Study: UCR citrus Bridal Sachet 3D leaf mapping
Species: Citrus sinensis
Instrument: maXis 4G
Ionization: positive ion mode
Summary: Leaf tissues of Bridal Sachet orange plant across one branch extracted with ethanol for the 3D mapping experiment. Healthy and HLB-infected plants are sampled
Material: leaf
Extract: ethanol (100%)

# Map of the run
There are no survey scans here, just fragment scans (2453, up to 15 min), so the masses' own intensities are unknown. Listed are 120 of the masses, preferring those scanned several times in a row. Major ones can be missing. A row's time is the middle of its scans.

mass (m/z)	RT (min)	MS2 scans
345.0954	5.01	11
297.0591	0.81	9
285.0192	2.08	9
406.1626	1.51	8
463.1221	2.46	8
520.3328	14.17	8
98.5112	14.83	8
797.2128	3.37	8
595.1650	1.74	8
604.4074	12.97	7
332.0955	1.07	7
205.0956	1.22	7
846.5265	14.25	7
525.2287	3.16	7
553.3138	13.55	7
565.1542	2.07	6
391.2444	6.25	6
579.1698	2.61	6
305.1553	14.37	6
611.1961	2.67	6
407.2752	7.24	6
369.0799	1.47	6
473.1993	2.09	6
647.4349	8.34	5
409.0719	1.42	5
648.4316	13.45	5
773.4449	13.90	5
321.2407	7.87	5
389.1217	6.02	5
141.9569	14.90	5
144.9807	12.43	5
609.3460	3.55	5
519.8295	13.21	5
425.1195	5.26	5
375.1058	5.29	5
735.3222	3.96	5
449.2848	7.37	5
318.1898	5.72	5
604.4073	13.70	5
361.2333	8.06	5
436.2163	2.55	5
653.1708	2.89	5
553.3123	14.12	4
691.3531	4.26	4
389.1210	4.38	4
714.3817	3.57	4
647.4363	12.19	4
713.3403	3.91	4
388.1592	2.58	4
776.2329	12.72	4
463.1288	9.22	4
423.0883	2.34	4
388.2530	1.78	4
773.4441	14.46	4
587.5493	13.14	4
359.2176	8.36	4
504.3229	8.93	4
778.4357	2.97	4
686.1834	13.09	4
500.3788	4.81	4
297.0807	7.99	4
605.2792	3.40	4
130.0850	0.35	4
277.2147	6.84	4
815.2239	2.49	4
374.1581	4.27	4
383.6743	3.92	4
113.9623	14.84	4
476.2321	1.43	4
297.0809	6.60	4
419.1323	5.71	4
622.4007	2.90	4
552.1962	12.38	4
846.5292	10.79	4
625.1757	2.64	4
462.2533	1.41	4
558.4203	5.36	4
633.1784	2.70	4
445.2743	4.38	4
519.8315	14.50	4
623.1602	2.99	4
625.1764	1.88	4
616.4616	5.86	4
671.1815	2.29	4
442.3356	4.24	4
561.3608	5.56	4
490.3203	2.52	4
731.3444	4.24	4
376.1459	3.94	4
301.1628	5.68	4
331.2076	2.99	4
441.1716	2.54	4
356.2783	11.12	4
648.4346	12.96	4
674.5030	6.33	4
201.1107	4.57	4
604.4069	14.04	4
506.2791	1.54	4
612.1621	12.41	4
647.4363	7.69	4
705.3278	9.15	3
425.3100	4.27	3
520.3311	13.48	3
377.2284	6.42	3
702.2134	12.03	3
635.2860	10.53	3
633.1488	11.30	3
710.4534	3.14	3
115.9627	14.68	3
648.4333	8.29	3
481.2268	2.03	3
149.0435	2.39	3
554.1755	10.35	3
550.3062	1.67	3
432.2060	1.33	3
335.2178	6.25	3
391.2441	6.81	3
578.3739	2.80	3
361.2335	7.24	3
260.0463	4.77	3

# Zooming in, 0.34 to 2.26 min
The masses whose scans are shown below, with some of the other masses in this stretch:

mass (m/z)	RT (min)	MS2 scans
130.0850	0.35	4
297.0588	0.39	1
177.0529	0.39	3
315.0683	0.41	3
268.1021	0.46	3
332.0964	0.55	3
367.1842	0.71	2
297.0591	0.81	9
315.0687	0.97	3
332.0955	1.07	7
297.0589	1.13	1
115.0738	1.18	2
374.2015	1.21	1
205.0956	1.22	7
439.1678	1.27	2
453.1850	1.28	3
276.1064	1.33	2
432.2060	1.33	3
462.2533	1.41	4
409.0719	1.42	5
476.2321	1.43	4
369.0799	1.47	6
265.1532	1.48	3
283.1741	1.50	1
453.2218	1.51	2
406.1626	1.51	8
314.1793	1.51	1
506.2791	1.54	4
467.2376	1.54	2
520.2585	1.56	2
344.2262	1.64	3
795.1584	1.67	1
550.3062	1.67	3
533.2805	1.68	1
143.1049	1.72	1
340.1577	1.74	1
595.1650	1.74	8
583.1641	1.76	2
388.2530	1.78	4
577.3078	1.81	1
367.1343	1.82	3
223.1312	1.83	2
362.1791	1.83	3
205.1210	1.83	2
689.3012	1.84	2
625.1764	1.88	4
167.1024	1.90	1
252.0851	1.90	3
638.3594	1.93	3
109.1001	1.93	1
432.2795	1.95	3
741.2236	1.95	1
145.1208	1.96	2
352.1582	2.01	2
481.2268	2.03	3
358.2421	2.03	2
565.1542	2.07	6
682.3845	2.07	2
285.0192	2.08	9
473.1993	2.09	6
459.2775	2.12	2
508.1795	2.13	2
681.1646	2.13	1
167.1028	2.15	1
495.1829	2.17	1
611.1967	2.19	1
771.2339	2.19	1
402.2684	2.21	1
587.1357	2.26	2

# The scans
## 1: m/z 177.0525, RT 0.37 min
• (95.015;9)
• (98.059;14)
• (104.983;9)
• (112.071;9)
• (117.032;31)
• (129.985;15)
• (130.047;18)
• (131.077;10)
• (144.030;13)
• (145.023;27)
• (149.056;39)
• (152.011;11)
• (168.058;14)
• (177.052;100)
Mass differences fit CO to 149.056, C2H4O2 to 117.032.

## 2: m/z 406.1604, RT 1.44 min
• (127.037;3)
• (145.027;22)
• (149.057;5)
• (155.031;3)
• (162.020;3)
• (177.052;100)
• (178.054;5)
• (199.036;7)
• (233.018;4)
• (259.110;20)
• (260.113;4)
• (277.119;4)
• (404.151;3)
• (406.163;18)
Ion formula C24H24NO5+; adduct and structure open. This scan alone may not settle the call. (p = 0.90).
Assigned peaks: m/z 406.163 precursor | m/z 259.110 C19H15O+ | m/z 199.036 C12H7O3+ | m/z 177.052 C10H9O3+ | m/z 145.027 C9H5O2+

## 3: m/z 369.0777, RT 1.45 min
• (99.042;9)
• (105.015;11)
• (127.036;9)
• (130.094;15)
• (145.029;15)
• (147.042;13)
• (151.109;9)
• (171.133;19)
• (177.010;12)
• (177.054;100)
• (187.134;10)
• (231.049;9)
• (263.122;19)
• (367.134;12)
C16H17O10+; most likely C16H16O10 as [M+H]+. No structure assigned. This scan alone may not settle the call. (p = 0.73).
Candidates for C16H16O10 [M+H]+, with the chance of each: COc1cc(C=CC(=O)OC(=O)CC(O)(CC(=O)O)C(=O)O)ccc1O, p=10% | other, p=90%
Assigned peaks: m/z 231.049 C9H11O7+ | m/z 177.054 C10H9O3+ | m/z 147.042 C9H7O2+ | m/z 145.029 C9H5O2+ | m/z 99.042 C5H7O2+

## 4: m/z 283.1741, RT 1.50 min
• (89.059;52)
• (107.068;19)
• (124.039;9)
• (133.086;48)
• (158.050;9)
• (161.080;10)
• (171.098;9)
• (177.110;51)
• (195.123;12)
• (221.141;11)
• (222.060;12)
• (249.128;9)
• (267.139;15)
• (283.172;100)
Tentatively Hexaethylene glycol, OCCOCCOCCOCCOCCOCCO (C12H26O7, [M+H]+). (p = 0.58).
Candidates for C12H26O7 [M+H]+, with the chance of each: Hexaethylene glycol, OCCOCCOCCOCCOCCOCCO, p=58% | other, p=42%
Assigned peaks: m/z 283.172 precursor | m/z 195.123 C8H19O5+ loss of C4H8O2 | m/z 177.110 C8H17O4+ | m/z 133.086 C6H13O3+ | m/z 107.068 C4H11O3+ | m/z 89.059 C4H9O2+

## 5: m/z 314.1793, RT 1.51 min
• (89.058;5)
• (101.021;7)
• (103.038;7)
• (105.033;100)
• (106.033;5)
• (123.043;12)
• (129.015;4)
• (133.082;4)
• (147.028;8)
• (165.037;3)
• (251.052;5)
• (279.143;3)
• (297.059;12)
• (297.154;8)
Low-mass fragments fit 103.038 C4H7O3+. Tentative formulas, best first: C12H28NO8+, score 0.49.

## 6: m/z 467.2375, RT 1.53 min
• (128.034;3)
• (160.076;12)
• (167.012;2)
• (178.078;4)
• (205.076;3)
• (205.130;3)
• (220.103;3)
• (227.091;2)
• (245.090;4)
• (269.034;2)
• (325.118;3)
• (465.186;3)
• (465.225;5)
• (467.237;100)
No annotation.

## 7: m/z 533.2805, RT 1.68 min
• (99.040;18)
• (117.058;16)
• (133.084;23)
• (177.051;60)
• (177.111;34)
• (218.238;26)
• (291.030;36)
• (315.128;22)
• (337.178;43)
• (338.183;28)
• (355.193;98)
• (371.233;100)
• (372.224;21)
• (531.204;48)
Ion formula C22H45O14+; adduct and structure open. Another ion of the same compound would help confirm this. Some main peaks are unassigned, so the spectrum may be mixed.

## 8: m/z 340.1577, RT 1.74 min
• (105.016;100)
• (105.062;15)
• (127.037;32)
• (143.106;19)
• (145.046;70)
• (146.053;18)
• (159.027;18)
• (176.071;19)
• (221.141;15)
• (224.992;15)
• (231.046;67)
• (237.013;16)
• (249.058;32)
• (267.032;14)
Best ion formula, uncertain: C13H26NO9+. This scan alone may not settle the call. Some main peaks are unassigned, so the spectrum may be mixed.

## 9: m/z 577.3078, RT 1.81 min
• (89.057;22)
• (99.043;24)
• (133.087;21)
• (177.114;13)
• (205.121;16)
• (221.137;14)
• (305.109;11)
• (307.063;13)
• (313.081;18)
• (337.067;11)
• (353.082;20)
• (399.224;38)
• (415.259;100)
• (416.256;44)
No confident match or formula.

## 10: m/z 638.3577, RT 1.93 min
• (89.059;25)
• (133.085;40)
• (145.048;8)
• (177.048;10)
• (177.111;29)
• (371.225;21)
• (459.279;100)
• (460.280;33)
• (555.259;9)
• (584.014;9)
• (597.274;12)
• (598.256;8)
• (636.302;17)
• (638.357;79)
Best ion formula, uncertain: C26H56NO16+. (p = 0.68).
Candidates for C26H52O16 [M+NH4]+, with the chance of each: OCCOCCOCCOCCOCCOCCOCCOCCOCCOCCOC1OC(CO)C(O)C(O)C1O (in silico), p=13% | other, p=87%
Assigned peaks: m/z 638.357 precursor | m/z 459.279 C20H43O11+ | m/z 371.225 C16H35O9+ | m/z 177.111 C8H17O4+ | m/z 145.048 C6H9O4+ | m/z 133.085 C6H13O3+ | m/z 89.059 C4H9O2+

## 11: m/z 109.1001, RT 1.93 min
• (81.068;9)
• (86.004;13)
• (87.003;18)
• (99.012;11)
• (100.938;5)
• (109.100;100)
Ion formula C8H13+; adduct and structure open. This scan alone may not settle the call.

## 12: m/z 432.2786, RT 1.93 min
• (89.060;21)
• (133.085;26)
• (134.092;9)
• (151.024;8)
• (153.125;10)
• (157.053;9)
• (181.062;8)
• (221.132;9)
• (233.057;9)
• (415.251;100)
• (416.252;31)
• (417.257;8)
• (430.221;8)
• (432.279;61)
Likely Nonaethylene glycol, OCCOCCOCCOCCOCCOCCOCCOCCOCCO (C18H38O10, [M+NH4]+). This scan alone may not settle the call. (p = 0.81).
Candidates for C18H38O10 [M+NH4]+, with the chance of each: Nonaethylene glycol, OCCOCCOCCOCCOCCOCCOCCOCCOCCO, p=81% | other, p=19%
Assigned peaks: m/z 432.279 precursor | m/z 415.251 C18H39O10+ loss of NH3 | m/z 221.132 C17H17+ | m/z 151.024 C4H7O6+ | m/z 133.085 C6H13O3+ | m/z 89.060 C4H9O2+

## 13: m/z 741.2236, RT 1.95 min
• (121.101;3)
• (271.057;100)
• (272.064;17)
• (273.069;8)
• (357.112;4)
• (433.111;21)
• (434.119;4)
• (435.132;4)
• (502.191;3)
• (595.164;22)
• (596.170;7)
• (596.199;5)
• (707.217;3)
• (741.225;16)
C33H41O19+; most likely C33H40O19 as [M+H]+. No structure assigned. (p = 0.83).
Assigned peaks: m/z 741.225 precursor | m/z 595.164 C27H31O15+ | m/z 433.111 C21H21O10+ | m/z 271.057 C15H11O5+

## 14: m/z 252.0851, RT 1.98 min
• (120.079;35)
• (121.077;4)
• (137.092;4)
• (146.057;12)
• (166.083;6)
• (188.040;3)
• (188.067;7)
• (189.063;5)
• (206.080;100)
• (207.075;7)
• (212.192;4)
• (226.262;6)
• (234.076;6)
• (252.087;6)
Tentatively n-carboxyacetyl-d-phenylalanine, O=C(O)CC(=O)NC(Cc1ccccc1)C(=O)O (C12H13NO5, [M+H]+). This scan alone may not settle the call. (p = 0.58).
Candidates for C12H13NO5 [M+H]+, with the chance of each: n-carboxyacetyl-d-phenylalanine, O=C(O)CC(=O)NC(Cc1ccccc1)C(=O)O, p=58% | other, p=42%
Assigned peaks: m/z 252.087 precursor | m/z 234.076 C12H12NO4+ loss of H2O | m/z 206.080 C11H12NO3+ loss of CH2O2

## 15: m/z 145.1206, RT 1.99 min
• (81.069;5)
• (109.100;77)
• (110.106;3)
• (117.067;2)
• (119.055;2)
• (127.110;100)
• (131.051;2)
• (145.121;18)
Mass differences fit H2O to 127.110, 2 H2O to 109.100.

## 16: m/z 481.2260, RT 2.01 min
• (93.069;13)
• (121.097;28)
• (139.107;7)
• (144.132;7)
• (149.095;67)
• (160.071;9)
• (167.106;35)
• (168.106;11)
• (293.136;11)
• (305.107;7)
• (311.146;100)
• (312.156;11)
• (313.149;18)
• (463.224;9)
Ion formula C21H37O12+; adduct and structure open. This scan alone may not settle the call.

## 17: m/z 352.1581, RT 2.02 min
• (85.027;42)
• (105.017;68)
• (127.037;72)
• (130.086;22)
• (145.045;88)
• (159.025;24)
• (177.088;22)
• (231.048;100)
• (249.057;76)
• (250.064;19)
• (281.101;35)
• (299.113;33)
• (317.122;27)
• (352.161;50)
Best ion formula, uncertain: C14H26NO9+. This scan alone may not settle the call. Some main peaks are unassigned, so the spectrum may be mixed.

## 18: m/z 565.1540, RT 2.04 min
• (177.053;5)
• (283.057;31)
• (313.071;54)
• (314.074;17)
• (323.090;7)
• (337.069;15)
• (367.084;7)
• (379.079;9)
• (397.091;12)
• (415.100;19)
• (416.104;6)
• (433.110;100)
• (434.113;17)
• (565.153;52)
C26H29O14+; most likely C26H28O14 as [M+H]+. No structure assigned. (p = 0.99).
Candidates for C26H28O14 [M+H]+, with the chance of each: Isovitexin 2''-O-arabinoside, O=c1cc(-c2ccc(O)cc2)oc2cc(O)c(C3OC(CO)C(O)C(O)C3OC3OCC(O)C(O)C3O)c(O)c12, p=10% | O=c1cc(-c2ccc(O)cc2)oc2c(C3OC(CO)C(O)C(O)C3OC3OCC(O)C(O)C3O)c(O)cc(O)c12, p=6% | O=c1cc(-c2ccc(O)cc2)oc2c(C3OC(CO)C(O)C(O)C3OC3OC(CO)C(O)C3O)c(O)cc(O)c12, p=4% | other, p=80%
Assigned peaks: m/z 565.153 precursor | m/z 433.110 C21H21O10+ | m/z 415.100 C21H19O9+ | m/z 397.091 C21H17O8+ | m/z 367.084 C13H19O12+ | m/z 337.069 C19H13O6+ | m/z 323.090 C19H15O5+ | m/z 313.071 C17H13O6+ | m/z 283.057 C16H11O5+ | m/z 177.053 C10H9O3+

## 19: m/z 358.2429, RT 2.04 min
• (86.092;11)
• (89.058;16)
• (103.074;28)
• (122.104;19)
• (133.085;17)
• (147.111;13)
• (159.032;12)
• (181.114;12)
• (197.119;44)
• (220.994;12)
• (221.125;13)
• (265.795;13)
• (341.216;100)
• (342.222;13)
Ion formula C15H36NO8+; adduct and structure open. This scan alone may not settle the call.

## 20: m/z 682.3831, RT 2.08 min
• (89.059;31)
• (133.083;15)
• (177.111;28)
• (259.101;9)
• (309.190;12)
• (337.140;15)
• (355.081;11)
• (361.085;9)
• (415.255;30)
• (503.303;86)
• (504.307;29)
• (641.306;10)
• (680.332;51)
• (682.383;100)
C28H60NO17+; most likely C28H56O17 as [M+NH4]+. No structure assigned. (p = 0.88). Class: Organooxygen compounds. This scan alone may not settle the call.
Candidates for C28H56O17 [M+NH4]+, with the chance of each: OCCOCCOCCOCCOCCOCCOCCOCCOCCOCCOCCOC1OC(CO)C(O)C(O)C1O (in silico), p=18% | other, p=82%
Assigned peaks: m/z 682.383 precursor | m/z 503.303 C22H47O12+ | m/z 415.255 C18H39O10+ | m/z 337.140 C21H21O4+ | m/z 309.190 C14H29O7+ | m/z 259.101 C8H19O9+ | m/z 177.111 C8H17O4+ | m/z 89.059 C4H9O2+

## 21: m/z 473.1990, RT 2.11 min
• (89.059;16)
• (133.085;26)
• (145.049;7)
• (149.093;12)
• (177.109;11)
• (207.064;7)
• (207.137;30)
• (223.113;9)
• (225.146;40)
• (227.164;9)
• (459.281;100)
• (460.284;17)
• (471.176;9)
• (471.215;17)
Best ion formula, uncertain: C22H33O11+. This scan alone may not settle the call. Some main peaks are unassigned, so the spectrum may be mixed.

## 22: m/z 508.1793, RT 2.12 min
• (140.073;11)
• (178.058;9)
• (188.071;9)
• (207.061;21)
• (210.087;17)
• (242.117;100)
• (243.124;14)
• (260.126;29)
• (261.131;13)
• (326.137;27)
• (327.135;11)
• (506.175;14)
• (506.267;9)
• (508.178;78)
C24H30NO11+; most likely C24H29NO11 as [M+H]+. No structure assigned. This scan alone may not settle the call. (p = 0.86).
Assigned peaks: m/z 508.178 precursor | m/z 327.135 C23H19O2+ | m/z 326.137 C19H20NO4+ | m/z 260.126 C15H18NO3+ | m/z 243.124 C12H19O5+ | m/z 242.117 C15H16NO2+ | m/z 188.071 C11H10NO2+

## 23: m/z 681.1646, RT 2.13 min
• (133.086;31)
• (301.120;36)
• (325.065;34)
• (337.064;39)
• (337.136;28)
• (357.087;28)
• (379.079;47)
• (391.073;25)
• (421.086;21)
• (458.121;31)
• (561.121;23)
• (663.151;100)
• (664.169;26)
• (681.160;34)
Best ion formula, uncertain: C30H33O18+. (p = 0.83).
Candidates for C30H32O18 [M+H]+, with the chance of each: O=C(O)CC(=O)OC1C(CO)OC(c2c(O)c(C3OC(CO)C(O)C(O)C3O)c3oc(-c4ccc(O)cc4)cc(=O)c3c2O)C(O)C1O, p=14% | O=C(O)CC(=O)OCC1OC(c2c(O)cc(O)c3c(=O)cc(-c4ccc(O)cc4)oc23)C(OC2OC(CO)C(O)C(O)C2O)C(O)C1O, p=3% | other, p=83%
Assigned peaks: m/z 681.160 precursor | m/z 663.151 C30H31O17+ loss of H2O | m/z 561.121 C26H25O14+ | m/z 391.073 C11H19O15+ | m/z 379.079 C21H15O7+ | m/z 301.120 C21H17O2+ | m/z 133.086 C6H13O3+

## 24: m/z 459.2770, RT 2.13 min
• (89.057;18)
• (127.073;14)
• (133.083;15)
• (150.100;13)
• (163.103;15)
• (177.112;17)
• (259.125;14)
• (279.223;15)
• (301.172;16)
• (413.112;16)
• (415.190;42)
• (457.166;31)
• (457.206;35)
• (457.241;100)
Ion formula C20H43O11+; adduct and structure open. This scan alone may not settle the call. Some main peaks are unassigned, so the spectrum may be mixed.

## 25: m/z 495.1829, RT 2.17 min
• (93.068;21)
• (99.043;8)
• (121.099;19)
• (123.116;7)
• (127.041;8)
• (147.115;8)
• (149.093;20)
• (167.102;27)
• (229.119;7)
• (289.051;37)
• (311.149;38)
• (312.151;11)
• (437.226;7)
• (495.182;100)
Best ion formula, uncertain: C24H31O11+. This scan alone may not settle the call.

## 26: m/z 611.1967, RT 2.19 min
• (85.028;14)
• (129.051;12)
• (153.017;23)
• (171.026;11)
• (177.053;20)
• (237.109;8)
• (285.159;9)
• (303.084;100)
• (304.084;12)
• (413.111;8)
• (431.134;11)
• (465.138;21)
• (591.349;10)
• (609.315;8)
Likely Hesperidin, COc1ccc(C2CC(=O)c3c(O)cc(OC4OC(COC5OC(C)C(O)C(O)C5O)C(O)C(O)C4O)cc3O2)cc1O or a close isomer (C28H34O15, [M+H]+). (p = 0.89).
Candidates for C28H34O15 [M+H]+, with the chance of each: Hesperidin, COc1ccc(C2CC(=O)c3c(O)cc(OC4OC(COC5OC(C)C(O)C(O)C5O)C(O)C(O)C4O)cc3O2)cc1O, p=26% | Neohesperidin, COc1ccc(C2CC(=O)c3c(O)cc(OC4OC(CO)C(O)C(O)C4OC4OC(C)C(O)C(O)C4O)cc3O2)cc1O, p=7% | COc1ccc(C2CC(=O)c3c(O)cc(OC4OC(C)C(O)C(O)C4OC4OC(CO)C(O)C(O)C4O)cc3O2)cc1O, p=5% | COc1cc(O)cc(C2CC(=O)c3c(O)cc(OC4OC(CO)C(O)C(O)C4OC4OC(C)C(O)C(O)C4O)cc3O2)c1, p=4% | COc1ccc(C2CC(=O)c3c(O)cc(O)cc3O2)cc1OC1OC(COC2OC(C)C(O)C(O)C2O)C(O)C(O)C1O, p=3% | other, p=55%
Assigned peaks: m/z 465.138 C22H25O11+ | m/z 431.134 C22H23O9+ | m/z 303.084 C16H15O6+ | m/z 177.053 C10H9O3+ | m/z 153.017 C7H5O4+ | m/z 85.028 C4H5O2+

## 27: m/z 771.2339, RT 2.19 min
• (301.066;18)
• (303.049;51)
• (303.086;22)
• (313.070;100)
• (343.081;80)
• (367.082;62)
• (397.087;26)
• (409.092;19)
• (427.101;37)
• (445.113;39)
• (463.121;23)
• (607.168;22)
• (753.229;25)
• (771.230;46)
C34H43O20+; most likely C34H42O20 as [M+H]+. No structure assigned. (p = 0.89).
Assigned peaks: m/z 771.230 precursor | m/z 463.121 C22H23O11+ | m/z 445.113 C22H21O10+ | m/z 427.101 C22H19O9+ | m/z 409.092 C22H17O8+ | m/z 367.082 C20H15O7+ | m/z 343.081 C18H15O7+ | m/z 313.070 C17H13O6+ | m/z 303.086 C16H15O6+ | m/z 303.049 C15H11O7+

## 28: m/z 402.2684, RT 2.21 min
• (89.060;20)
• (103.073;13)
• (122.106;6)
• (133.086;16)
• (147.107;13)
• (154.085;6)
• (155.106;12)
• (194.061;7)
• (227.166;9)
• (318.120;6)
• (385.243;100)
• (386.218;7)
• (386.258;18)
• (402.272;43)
C17H40NO9+; most likely C17H36O9 as [M+NH4]+. No structure assigned. This scan alone may not settle the call. (p = 0.92).
Candidates for C17H36O9 [M+NH4]+, with the chance of each: COCCOCCOCCOCCOCCOCCOCCOCCO, p=47% | other, p=53%
Assigned peaks: m/z 402.272 precursor | m/z 385.243 C17H37O9+ loss of NH3 | m/z 155.106 C9H15O2+ | m/z 154.085 C8H12NO2+ | m/z 133.086 C6H13O3+ | m/z 89.060 C4H9O2+

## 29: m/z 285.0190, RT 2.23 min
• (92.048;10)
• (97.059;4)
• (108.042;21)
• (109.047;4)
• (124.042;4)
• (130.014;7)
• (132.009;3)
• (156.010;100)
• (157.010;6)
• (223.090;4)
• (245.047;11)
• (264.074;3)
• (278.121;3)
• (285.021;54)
Tentatively Sulfachloropyridazine, Nc1ccc(S(=O)(=O)Nc2ccc(Cl)nn2)cc1 (C10H9ClN4O2S, [M+H]+). This scan alone may not settle the call. (p = 0.54).
Candidates for C10H9ClN4O2S [M+H]+, with the chance of each: Sulfachloropyridazine, Nc1ccc(S(=O)(=O)Nc2ccc(Cl)nn2)cc1, p=54% | Sulfaclozine, Nc1ccc(S(=O)(=O)Nc2cncc(Cl)n2)cc1, p=31% | sulfachlorpyrazine, Nc1ccc(S(=O)(=O)Nc2cnc(Cl)cn2)cc1, p=3% | other, p=12%
Assigned peaks: m/z 285.021 precursor | m/z 156.010 C6H6NO2S+ | m/z 92.048 C6H6N+

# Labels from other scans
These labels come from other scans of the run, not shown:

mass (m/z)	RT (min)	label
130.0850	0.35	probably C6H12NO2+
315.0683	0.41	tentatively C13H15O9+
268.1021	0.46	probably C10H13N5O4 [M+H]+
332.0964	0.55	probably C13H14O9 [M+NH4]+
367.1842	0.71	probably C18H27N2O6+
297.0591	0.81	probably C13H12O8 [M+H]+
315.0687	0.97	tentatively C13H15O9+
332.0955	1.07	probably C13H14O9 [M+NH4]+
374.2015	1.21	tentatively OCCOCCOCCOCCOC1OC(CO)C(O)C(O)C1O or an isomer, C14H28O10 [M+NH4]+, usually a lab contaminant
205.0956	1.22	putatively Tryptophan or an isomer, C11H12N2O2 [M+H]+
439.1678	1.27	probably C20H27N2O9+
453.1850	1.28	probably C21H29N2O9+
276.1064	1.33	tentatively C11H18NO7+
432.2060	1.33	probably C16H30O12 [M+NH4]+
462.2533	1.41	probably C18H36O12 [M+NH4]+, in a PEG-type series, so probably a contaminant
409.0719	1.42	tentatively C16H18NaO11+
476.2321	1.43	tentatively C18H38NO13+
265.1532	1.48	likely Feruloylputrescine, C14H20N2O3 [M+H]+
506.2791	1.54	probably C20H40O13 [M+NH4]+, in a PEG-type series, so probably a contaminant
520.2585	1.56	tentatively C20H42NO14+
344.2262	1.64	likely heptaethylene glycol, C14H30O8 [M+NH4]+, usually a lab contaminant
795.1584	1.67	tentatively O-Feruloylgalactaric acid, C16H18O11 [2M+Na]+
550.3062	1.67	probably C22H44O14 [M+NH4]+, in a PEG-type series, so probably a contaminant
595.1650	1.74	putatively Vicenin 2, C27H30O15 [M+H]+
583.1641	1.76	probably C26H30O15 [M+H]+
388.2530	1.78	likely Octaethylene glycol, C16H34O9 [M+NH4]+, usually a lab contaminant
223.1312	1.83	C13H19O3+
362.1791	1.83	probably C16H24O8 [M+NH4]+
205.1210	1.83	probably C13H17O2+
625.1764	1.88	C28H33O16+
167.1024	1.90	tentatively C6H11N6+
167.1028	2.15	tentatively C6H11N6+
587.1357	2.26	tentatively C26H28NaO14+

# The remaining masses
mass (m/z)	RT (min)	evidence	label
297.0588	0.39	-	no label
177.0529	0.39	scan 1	no label
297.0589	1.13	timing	probably [M+H-H2O]+ of the molecule that gives 332.0955 (C13H14O9)
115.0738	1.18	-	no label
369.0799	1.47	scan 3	probably C16H16O10 [M+H]+
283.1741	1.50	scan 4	tentatively Hexaethylene glycol, C12H26O7 [M+H]+, usually a lab contaminant
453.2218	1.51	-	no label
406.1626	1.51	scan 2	probably C24H24NO5+
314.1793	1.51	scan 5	no label
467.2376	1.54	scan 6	no label
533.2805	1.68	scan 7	probably C22H45O14+ (the spectrum may be mixed)
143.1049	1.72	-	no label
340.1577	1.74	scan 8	tentatively C13H26NO9+ (the spectrum may be mixed)
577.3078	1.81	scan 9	no label
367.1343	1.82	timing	probably [M+Na]+ of the molecule that gives 362.1791 (C16H24O8)
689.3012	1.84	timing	probably [2M+H]+ of the molecule that gives 362.1791 (C16H24O8)
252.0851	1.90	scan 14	tentatively n-carboxyacetyl-d-phenylalanine, C12H13NO5 [M+H]+
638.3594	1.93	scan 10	tentatively C26H56NO16+
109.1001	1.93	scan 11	probably C8H13+
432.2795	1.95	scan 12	likely Nonaethylene glycol, C18H38O10 [M+NH4]+, usually a lab contaminant
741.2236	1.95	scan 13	probably C33H40O19 [M+H]+
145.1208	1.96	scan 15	no label
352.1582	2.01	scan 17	tentatively C14H26NO9+ (the spectrum may be mixed)
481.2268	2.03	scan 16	probably C21H37O12+
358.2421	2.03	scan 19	probably C15H36NO8+, in a PEG-type series, so probably a contaminant
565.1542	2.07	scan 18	probably C26H28O14 [M+H]+
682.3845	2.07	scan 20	probably C28H56O17 [M+NH4]+
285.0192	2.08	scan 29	tentatively Sulfachloropyridazine, C10H9ClN4O2S [M+H]+, often an added standard
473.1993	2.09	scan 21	tentatively C22H33O11+ (the spectrum may be mixed)
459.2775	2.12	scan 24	probably C20H43O11+ (the spectrum may be mixed)
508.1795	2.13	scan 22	probably C24H29NO11 [M+H]+
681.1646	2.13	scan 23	tentatively C30H33O18+
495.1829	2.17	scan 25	tentatively C24H31O11+
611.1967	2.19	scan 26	likely Hesperidin or an isomer, C28H34O15 [M+H]+
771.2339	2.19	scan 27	probably C34H42O20 [M+H]+
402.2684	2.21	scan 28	probably C17H36O9 [M+NH4]+, in a PEG-type series, so probably a contaminant

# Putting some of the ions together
- At 1.07 min, 2 masses probably come from one molecule, C13H14O9: 332.0955 [M+NH4]+ and 297.0589 [M+H-H2O]+.
- At 1.83 min, 3 masses probably come from one molecule, C16H24O8: 362.1791 [M+NH4]+, 367.1343 [M+Na]+ and 689.3012 [2M+H]+.